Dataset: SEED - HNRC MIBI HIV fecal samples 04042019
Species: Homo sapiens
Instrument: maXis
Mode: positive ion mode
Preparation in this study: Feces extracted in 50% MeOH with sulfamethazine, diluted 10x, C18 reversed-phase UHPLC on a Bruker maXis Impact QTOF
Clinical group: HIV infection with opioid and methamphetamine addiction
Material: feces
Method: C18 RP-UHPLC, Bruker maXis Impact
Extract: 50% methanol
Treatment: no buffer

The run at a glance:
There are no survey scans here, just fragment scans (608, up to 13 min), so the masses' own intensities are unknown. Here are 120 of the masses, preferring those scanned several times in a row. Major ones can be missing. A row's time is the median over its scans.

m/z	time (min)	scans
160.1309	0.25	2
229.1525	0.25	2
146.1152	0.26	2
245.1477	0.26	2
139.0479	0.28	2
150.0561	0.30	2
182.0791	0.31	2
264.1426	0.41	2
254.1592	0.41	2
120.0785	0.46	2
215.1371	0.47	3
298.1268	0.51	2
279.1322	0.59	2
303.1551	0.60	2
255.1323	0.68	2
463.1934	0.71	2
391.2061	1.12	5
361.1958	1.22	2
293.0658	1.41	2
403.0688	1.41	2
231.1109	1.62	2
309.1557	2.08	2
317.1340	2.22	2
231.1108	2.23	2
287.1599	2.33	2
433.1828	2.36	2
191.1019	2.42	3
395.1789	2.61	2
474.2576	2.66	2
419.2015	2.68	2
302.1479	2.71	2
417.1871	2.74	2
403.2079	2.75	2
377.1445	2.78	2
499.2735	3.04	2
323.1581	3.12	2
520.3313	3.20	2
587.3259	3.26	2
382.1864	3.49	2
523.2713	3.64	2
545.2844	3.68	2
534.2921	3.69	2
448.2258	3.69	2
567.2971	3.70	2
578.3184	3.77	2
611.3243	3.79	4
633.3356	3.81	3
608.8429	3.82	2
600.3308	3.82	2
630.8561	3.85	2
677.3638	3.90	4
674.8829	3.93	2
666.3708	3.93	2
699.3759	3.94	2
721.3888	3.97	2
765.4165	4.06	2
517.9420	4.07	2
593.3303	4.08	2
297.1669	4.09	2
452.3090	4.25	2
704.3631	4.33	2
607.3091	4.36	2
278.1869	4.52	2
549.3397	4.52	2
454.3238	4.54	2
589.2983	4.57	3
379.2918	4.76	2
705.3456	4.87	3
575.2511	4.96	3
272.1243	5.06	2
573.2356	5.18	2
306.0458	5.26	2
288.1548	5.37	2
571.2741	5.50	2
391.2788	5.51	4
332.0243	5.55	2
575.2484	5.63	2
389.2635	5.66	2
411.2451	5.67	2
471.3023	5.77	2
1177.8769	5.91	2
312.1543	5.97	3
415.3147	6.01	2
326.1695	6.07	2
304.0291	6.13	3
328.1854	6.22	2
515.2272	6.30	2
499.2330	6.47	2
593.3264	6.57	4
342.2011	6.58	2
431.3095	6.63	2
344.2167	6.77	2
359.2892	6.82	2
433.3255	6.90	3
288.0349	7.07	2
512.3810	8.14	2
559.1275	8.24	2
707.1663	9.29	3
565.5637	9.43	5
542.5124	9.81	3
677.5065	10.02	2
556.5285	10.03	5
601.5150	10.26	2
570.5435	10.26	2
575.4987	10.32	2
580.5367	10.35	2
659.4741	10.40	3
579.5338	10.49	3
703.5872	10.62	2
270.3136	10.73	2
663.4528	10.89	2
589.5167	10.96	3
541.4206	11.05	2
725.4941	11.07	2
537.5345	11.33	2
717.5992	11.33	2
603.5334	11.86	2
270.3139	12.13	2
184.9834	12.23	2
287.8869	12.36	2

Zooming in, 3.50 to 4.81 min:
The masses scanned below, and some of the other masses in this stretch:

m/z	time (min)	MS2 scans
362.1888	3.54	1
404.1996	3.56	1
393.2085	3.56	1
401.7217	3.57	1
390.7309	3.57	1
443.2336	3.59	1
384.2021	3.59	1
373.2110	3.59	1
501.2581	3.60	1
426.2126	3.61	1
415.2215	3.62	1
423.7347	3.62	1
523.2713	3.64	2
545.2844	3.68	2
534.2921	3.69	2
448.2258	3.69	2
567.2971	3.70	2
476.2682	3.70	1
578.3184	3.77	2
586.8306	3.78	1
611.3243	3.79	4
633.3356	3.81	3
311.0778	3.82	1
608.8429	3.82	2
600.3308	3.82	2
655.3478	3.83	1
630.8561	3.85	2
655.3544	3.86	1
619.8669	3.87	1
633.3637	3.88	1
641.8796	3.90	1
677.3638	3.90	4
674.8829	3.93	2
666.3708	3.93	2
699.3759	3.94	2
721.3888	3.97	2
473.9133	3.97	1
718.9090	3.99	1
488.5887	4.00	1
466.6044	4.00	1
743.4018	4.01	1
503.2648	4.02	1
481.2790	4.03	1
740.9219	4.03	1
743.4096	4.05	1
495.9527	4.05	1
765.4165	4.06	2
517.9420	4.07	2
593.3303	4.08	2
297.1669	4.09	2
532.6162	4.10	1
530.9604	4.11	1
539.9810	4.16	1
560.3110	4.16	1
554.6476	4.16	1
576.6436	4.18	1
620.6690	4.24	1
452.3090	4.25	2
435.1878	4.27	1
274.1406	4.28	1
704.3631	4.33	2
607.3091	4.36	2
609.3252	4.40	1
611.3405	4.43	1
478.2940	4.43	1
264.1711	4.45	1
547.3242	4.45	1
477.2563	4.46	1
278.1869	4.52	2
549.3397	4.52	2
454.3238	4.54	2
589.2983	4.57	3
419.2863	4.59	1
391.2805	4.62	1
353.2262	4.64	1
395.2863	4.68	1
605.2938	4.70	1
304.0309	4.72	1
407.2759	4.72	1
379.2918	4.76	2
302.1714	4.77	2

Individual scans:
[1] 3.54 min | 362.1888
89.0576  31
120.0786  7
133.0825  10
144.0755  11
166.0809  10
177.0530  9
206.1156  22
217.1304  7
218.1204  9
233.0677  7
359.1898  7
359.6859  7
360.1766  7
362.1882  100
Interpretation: Small ions: 144.0755 C5H10N3O2+. Tentative formulas, best first: C15H28N3O7+, score 0.08. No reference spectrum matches.

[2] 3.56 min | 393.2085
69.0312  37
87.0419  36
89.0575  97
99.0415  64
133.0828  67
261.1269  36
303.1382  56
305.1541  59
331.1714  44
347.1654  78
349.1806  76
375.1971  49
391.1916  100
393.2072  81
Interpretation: Ion formula probably C16H34NaO9+.

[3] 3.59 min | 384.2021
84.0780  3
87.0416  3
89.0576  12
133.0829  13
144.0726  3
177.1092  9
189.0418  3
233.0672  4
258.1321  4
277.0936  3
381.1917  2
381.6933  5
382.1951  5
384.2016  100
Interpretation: Ion formula probably C23H27N3NaO+. This scan alone may not settle the call.

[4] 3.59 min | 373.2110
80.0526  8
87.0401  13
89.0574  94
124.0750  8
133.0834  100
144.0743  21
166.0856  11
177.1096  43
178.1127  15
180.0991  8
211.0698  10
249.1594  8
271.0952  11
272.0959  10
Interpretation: Reads as magnesium adduct ion (MgC17H35NO4S+).

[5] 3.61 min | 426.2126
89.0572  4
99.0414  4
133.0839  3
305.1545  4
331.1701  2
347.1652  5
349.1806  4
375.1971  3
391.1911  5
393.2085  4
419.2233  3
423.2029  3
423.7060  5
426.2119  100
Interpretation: Ion formula probably C22H28N5O4+. This scan alone may not settle the call.

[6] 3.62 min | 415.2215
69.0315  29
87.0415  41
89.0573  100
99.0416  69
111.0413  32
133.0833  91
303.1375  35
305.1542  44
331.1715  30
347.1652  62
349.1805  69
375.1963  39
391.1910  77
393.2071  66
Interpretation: Ion formula probably C23H31N2O5+. This scan alone may not settle the call. Much of the strong signal is not assigned to this ion.

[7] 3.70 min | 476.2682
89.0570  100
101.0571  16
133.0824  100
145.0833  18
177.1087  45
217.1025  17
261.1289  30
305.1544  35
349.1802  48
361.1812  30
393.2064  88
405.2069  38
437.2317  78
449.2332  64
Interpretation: Ion formula probably C20H38N5O8+. The call may need more than this one scan.

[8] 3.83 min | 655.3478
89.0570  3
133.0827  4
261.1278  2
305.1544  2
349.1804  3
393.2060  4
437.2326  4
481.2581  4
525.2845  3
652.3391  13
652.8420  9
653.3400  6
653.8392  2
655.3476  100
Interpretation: Ion formula probably C30H55O15+. This scan alone may not settle the call.

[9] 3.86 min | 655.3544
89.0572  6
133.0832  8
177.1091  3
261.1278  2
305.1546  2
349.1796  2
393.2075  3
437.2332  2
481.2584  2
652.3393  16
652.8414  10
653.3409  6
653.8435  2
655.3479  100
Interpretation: Ion formula probably C30H55O15+. This scan alone may not settle the call.

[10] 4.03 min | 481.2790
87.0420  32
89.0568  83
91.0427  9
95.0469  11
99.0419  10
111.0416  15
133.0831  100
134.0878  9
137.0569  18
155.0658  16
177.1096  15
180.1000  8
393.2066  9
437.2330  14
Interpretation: Ion formula probably C26H41O8+. This scan alone may not settle the call. Much of the strong signal is not assigned to this ion.

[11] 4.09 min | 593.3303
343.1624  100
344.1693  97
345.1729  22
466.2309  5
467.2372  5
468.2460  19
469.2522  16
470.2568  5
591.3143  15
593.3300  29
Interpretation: C33H45N4O6+; most likely C33H44N4O6 as [M+H]+. No structure assigned. Likely class: Tetrapyrroles and derivatives.
Peaks: 466.2309 C26H32N3O5+ loss of C7H13NO; 468.2460 C26H34N3O5+ loss of C7H11NO; 593.3300 C33H45N4O6+ precursor
Structure candidates for C33H44N4O6 [M+H]+, most likely first: 12% CCC1=C(C)C(=O)NC1CC1=NC(=Cc2[nH]c(CC3NC(=O)C(CC)C3C)c(C)c2CCC(=O)O)C(CCC(=O)O)=C1C (in silico); 4% CCC=C(C)C(Cc1[nH]c(C=C2N=C(CC3NC(=O)C(C)=C3CC)C(C)=C2CCC(=O)O)c(CCC(=O)O)c1C)NC=O; 84% something else

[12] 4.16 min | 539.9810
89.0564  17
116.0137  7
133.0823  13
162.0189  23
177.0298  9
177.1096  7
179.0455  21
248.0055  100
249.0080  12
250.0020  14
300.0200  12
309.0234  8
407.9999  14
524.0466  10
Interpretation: Ion formula probably C18H16BrClN7O4S+.
Peaks: 407.9999 C16H15BrN3O3S+ loss of C2HClN4O

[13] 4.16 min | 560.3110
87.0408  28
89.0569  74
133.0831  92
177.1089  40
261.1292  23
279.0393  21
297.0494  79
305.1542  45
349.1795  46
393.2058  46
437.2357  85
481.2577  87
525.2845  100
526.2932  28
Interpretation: Tentatively Glu-CA, CC(CCC(=O)NC(CCC(=O)O)C(=O)O)C1CCC2C3C(O)CC4CC(O)CCC4(C)C3CC(O)C12C or a related isomer (C29H47NO8, [M+Na]+). Another ion of the same compound would help confirm this.

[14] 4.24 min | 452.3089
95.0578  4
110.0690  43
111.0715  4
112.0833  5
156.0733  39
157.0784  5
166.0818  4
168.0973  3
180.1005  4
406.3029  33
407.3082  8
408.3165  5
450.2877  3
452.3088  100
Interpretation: Ion formula probably C24H42N3O5+. This scan alone may not settle the call.

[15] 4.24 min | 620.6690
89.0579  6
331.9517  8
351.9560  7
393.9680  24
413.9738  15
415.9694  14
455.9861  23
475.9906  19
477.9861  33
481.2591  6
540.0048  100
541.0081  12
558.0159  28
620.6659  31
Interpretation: Reads as inorganic or metal-containing ion. This scan alone may not settle the call.

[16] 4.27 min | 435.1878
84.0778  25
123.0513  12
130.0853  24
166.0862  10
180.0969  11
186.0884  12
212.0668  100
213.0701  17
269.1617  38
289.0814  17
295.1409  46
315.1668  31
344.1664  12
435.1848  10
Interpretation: Tentative formulas, best first: C17H31N4O7S+, score 0.08. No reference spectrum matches.

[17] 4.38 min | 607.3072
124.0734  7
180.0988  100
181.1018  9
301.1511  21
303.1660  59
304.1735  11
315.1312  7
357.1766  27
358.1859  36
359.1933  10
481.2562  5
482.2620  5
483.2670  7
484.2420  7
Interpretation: C33H43N4O7+; most likely C33H42N4O7 as [M+H]+. No structure assigned. Likely class: Tetrapyrroles and derivatives. This scan alone may not settle the call.
Peaks: 301.1511 C12H21N4O5+; 303.1660 C12H23N4O5+; 357.1766 C15H25N4O6+; 358.1859 C17H28NO7+; 482.2620 C27H36N3O5+ loss of C6H7NO2; 483.2670 C31H35N2O3+ loss of C2H8N2O4; 484.2420 C26H34N3O6+ loss of C7H9NO

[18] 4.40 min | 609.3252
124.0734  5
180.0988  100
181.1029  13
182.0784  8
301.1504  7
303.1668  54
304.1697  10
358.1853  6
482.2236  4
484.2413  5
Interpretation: C33H45N4O7+; most likely C33H44N4O7 as [M+H]+. No structure assigned. Likely class: Tetrapyrroles and derivatives.
Peaks: 301.1504 C12H21N4O5+; 303.1668 C12H23N4O5+; 358.1853 C17H28NO7+; 484.2413 C26H34N3O6+ loss of C7H11NO

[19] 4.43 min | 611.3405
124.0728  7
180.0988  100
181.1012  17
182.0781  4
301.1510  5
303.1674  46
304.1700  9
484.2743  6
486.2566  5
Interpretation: C33H47N4O7+; most likely C33H46N4O7 as [M+H]+. No structure assigned. Likely class: Tetrapyrroles and derivatives.
Peaks: 301.1510 C12H21N4O5+; 486.2566 C26H36N3O6+ loss of C7H11NO

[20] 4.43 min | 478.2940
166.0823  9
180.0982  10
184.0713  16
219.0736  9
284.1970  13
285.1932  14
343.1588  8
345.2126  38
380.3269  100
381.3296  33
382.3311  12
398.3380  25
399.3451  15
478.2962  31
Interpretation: Ion formula probably C27H44NO4S+. This scan alone may not settle the call.

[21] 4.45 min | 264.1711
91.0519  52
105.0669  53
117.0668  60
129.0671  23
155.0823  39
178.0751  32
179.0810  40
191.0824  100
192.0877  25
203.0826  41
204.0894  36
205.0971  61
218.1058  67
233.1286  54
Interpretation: Ion formula probably C19H22N+. This scan alone may not settle the call. Much of the strong signal is not assigned to this ion.

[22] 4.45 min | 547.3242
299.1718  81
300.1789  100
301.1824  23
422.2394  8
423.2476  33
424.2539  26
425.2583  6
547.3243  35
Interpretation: C32H43N4O4+; most likely C32H42N4O4 as [M+H]+. No structure assigned.
Peaks: 299.1718 C13H23N4O4+; 547.3243 C32H43N4O4+ precursor

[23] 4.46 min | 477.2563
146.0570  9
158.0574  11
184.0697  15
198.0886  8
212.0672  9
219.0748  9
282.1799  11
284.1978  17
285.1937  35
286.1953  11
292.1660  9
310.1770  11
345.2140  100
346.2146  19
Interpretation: C25H37N2O7+; most likely C25H36N2O7 as [M+H]+. No structure assigned.
Peaks: 219.0748 C11H11N2O3+

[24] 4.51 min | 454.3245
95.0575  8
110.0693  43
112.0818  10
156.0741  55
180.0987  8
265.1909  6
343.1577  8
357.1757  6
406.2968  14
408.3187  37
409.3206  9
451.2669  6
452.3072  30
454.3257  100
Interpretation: The ion is C27H45NNaO3+. Another ion of the same compound would help confirm this.

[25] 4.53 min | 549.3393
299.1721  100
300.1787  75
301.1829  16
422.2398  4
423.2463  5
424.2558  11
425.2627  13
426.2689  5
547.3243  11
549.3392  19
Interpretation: C32H45N4O4+; most likely C32H44N4O4 as [M+H]+. No structure assigned. Likely class: Tetrapyrroles and derivatives. This scan alone may not settle the call.
Peaks: 299.1721 C13H23N4O4+; 422.2398 C25H32N3O3+ loss of C7H13NO; 424.2558 C25H34N3O3+ loss of C7H11NO; 549.3392 C32H45N4O4+ precursor

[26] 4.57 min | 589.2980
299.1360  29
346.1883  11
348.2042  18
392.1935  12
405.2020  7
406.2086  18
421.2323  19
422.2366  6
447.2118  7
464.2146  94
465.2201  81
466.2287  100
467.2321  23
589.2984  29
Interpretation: C33H41N4O6+; most likely C33H40N4O6 as [M+H]+. No structure assigned. Likely class: Tetrapyrroles and derivatives.
Peaks: 405.2020 C21H29N2O6+ loss of C12H12N2; 421.2323 C22H33N2O6+ loss of C11H8N2; 464.2146 C26H30N3O5+ loss of C7H11NO; 465.2201 C30H29N2O3+; 589.2984 C33H41N4O6+ precursor
Structure candidates for C33H40N4O6 [M+H]+, most likely first: 13% CC=C1C(=CC2=NC(=Cc3[nH]c(CC4NC(=O)C(CC)=C4C)c(C)c3CCC(=O)O)C(CCC(=O)O)=C2C)NC(=O)C1C (in silico); 87% something else

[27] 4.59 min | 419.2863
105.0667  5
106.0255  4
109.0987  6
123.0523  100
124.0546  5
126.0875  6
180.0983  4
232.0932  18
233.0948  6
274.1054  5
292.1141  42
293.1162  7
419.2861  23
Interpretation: Ion formula probably C27H40NaO2+. Another ion of the same compound would help confirm this. Much of the strong signal is not assigned to this ion.

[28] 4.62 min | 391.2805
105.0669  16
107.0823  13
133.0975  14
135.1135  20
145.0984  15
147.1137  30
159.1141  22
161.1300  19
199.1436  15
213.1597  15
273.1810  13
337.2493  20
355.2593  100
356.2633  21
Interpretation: The ion is C24H39O4+. This scan alone may not settle the call. Much of the strong signal is not assigned to this ion.

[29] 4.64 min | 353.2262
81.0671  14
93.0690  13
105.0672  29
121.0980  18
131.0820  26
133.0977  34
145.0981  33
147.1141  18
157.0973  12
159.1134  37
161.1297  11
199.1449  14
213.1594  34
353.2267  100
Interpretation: Ion formula probably C18H34NaO5+.
Peaks: 93.0690 C7H9+; 353.2267 C18H34NaO5+ precursor

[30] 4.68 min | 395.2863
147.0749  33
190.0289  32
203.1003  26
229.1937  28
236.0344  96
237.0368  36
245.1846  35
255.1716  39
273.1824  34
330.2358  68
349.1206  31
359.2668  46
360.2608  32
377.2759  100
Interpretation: Ion formula probably C22H39N2O4+. This scan alone may not settle the call.

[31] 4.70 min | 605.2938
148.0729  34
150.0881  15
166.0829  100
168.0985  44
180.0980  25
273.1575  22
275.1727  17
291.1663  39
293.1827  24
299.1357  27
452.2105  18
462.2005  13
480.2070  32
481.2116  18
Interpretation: C33H41N4O7+; most likely C33H40N4O7 as [M+H]+. No structure assigned.
Peaks: 150.0881 C4H12N3O3+; 166.0829 C4H12N3O4+; 168.0985 C4H14N3O4+; 180.0980 C5H14N3O4+; 291.1663 C11H23N4O5+; 293.1827 C11H25N4O5+; 299.1357 C12H19N4O5+; 462.2005 C26H28N3O5+ loss of C7H13NO2; 481.2116 C30H29N2O4+

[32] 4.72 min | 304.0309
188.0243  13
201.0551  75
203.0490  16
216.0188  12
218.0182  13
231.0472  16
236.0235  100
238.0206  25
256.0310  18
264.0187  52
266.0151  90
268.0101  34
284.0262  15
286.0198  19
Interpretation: Neutral losses: HF to 284.0262, 2 H2O to 268.0101, CH4S to 256.0310. No confident formula. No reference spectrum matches.

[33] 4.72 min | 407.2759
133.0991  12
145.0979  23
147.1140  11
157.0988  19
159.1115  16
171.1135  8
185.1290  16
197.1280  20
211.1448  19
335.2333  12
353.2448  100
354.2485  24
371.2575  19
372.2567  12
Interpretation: The ion is C24H39O5+. Much of the strong signal is not assigned to this ion.

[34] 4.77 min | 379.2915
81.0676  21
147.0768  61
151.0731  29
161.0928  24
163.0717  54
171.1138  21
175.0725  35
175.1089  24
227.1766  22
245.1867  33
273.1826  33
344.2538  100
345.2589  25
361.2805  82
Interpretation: Ion formula probably C22H39N2O3+.

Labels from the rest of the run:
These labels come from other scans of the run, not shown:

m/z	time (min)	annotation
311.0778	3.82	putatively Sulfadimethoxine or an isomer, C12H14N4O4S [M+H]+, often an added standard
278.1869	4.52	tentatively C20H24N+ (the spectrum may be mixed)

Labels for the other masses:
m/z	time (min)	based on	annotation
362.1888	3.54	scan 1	unlabelled
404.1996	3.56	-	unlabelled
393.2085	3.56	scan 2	tentatively C16H34NaO9+, in a PEG-type series, so probably a contaminant
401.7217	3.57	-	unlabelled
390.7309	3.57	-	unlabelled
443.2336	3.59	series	probably an ethoxylated polymer, one of a series 44.026 Da apart in neutral mass
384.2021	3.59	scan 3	tentatively C23H27N3NaO+
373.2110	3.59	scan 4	probably a magnesium adduct ion
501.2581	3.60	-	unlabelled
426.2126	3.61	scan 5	tentatively C22H28N5O4+
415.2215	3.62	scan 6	tentatively C23H31N2O5+ (the spectrum may be mixed)
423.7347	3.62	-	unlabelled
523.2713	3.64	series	probably an ethoxylated polymer, one of a series 44.026 Da apart in neutral mass
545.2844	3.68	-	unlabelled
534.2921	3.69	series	probably an ethoxylated polymer, one of a series 44.026 Da apart in neutral mass
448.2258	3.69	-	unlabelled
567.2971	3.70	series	probably an ethoxylated polymer, one of a series 44.026 Da apart in neutral mass
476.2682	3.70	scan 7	tentatively C20H38N5O8+
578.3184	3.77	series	probably an ethoxylated polymer, one of a series 44.026 Da apart in neutral mass
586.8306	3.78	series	probably an ethoxylated polymer, one of a series 44.026 Da apart in neutral mass
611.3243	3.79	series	probably an ethoxylated polymer, one of a series 44.026 Da apart in neutral mass
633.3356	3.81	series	probably an ethoxylated polymer, one of a series 44.026 Da apart in neutral mass
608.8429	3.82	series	probably an ethoxylated polymer, one of a series 44.026 Da apart in neutral mass
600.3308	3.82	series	probably an ethoxylated polymer, one of a series 44.026 Da apart in neutral mass
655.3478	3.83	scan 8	tentatively C30H55O15+, in a PEG-type series, so probably a contaminant
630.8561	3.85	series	probably an ethoxylated polymer, one of a series 44.026 Da apart in neutral mass
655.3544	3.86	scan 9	tentatively C30H55O15+, in a PEG-type series, so probably a contaminant
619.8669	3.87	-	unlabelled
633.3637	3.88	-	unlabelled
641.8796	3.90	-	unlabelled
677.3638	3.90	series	probably an ethoxylated polymer, one of a series 44.026 Da apart in neutral mass
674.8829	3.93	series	probably an ethoxylated polymer, one of a series 44.026 Da apart in neutral mass
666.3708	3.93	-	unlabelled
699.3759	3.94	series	probably an ethoxylated polymer, one of a series 44.026 Da apart in neutral mass
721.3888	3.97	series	probably an ethoxylated polymer, one of a series 44.026 Da apart in neutral mass
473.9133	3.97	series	probably an ethoxylated polymer, one of a series 44.026 Da apart in neutral mass
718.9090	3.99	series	probably an ethoxylated polymer, one of a series 44.026 Da apart in neutral mass
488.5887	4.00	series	probably an ethoxylated polymer, one of a series 44.026 Da apart in neutral mass
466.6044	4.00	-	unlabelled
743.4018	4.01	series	probably an ethoxylated polymer, one of a series 44.026 Da apart in neutral mass
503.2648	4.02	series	probably an ethoxylated polymer, one of a series 44.026 Da apart in neutral mass
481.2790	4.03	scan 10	tentatively C26H41O8+ (the spectrum may be mixed)
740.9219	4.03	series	probably an ethoxylated polymer, one of a series 44.026 Da apart in neutral mass
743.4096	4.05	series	probably an ethoxylated polymer, one of a series 44.026 Da apart in neutral mass
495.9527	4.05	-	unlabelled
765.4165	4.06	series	probably an ethoxylated polymer, one of a series 44.026 Da apart in neutral mass
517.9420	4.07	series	probably an ethoxylated polymer, one of a series 44.026 Da apart in neutral mass
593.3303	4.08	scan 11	probably C33H44N4O6 [M+H]+
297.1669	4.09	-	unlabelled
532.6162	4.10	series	probably an ethoxylated polymer, one of a series 44.026 Da apart in neutral mass
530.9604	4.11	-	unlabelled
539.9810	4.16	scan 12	tentatively C18H16BrClN7O4S+
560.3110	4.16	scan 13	tentatively Glu-CA or an isomer, C29H47NO8 [M+Na]+
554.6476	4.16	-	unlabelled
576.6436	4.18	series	probably an ethoxylated polymer, one of a series 44.026 Da apart in neutral mass
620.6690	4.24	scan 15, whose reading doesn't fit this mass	unlabelled
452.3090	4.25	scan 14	tentatively C24H42N3O5+
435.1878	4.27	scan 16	unlabelled
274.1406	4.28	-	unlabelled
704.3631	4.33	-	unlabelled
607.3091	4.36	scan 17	probably C33H42N4O7 [M+H]+
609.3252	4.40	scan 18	probably C33H44N4O7 [M+H]+
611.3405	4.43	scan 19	probably C33H46N4O7 [M+H]+
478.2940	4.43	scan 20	tentatively C27H44NO4S+
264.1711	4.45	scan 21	tentatively C19H22N+ (the spectrum may be mixed)
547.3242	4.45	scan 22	probably C32H42N4O4 [M+H]+
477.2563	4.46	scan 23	probably C25H36N2O7 [M+H]+
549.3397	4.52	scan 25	probably C32H44N4O4 [M+H]+
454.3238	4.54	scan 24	probably C27H45NNaO3+
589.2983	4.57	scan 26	probably C33H40N4O6 [M+H]+
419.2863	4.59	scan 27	tentatively C27H40NaO2+ (the spectrum may be mixed)
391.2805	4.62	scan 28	probably C24H39O4+ (the spectrum may be mixed)
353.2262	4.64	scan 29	tentatively C18H34NaO5+
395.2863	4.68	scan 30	tentatively C22H39N2O4+
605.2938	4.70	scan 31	probably C33H40N4O7 [M+H]+
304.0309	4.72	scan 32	unlabelled
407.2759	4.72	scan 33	probably C24H39O5+ (the spectrum may be mixed)
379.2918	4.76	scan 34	tentatively C22H39N2O3+
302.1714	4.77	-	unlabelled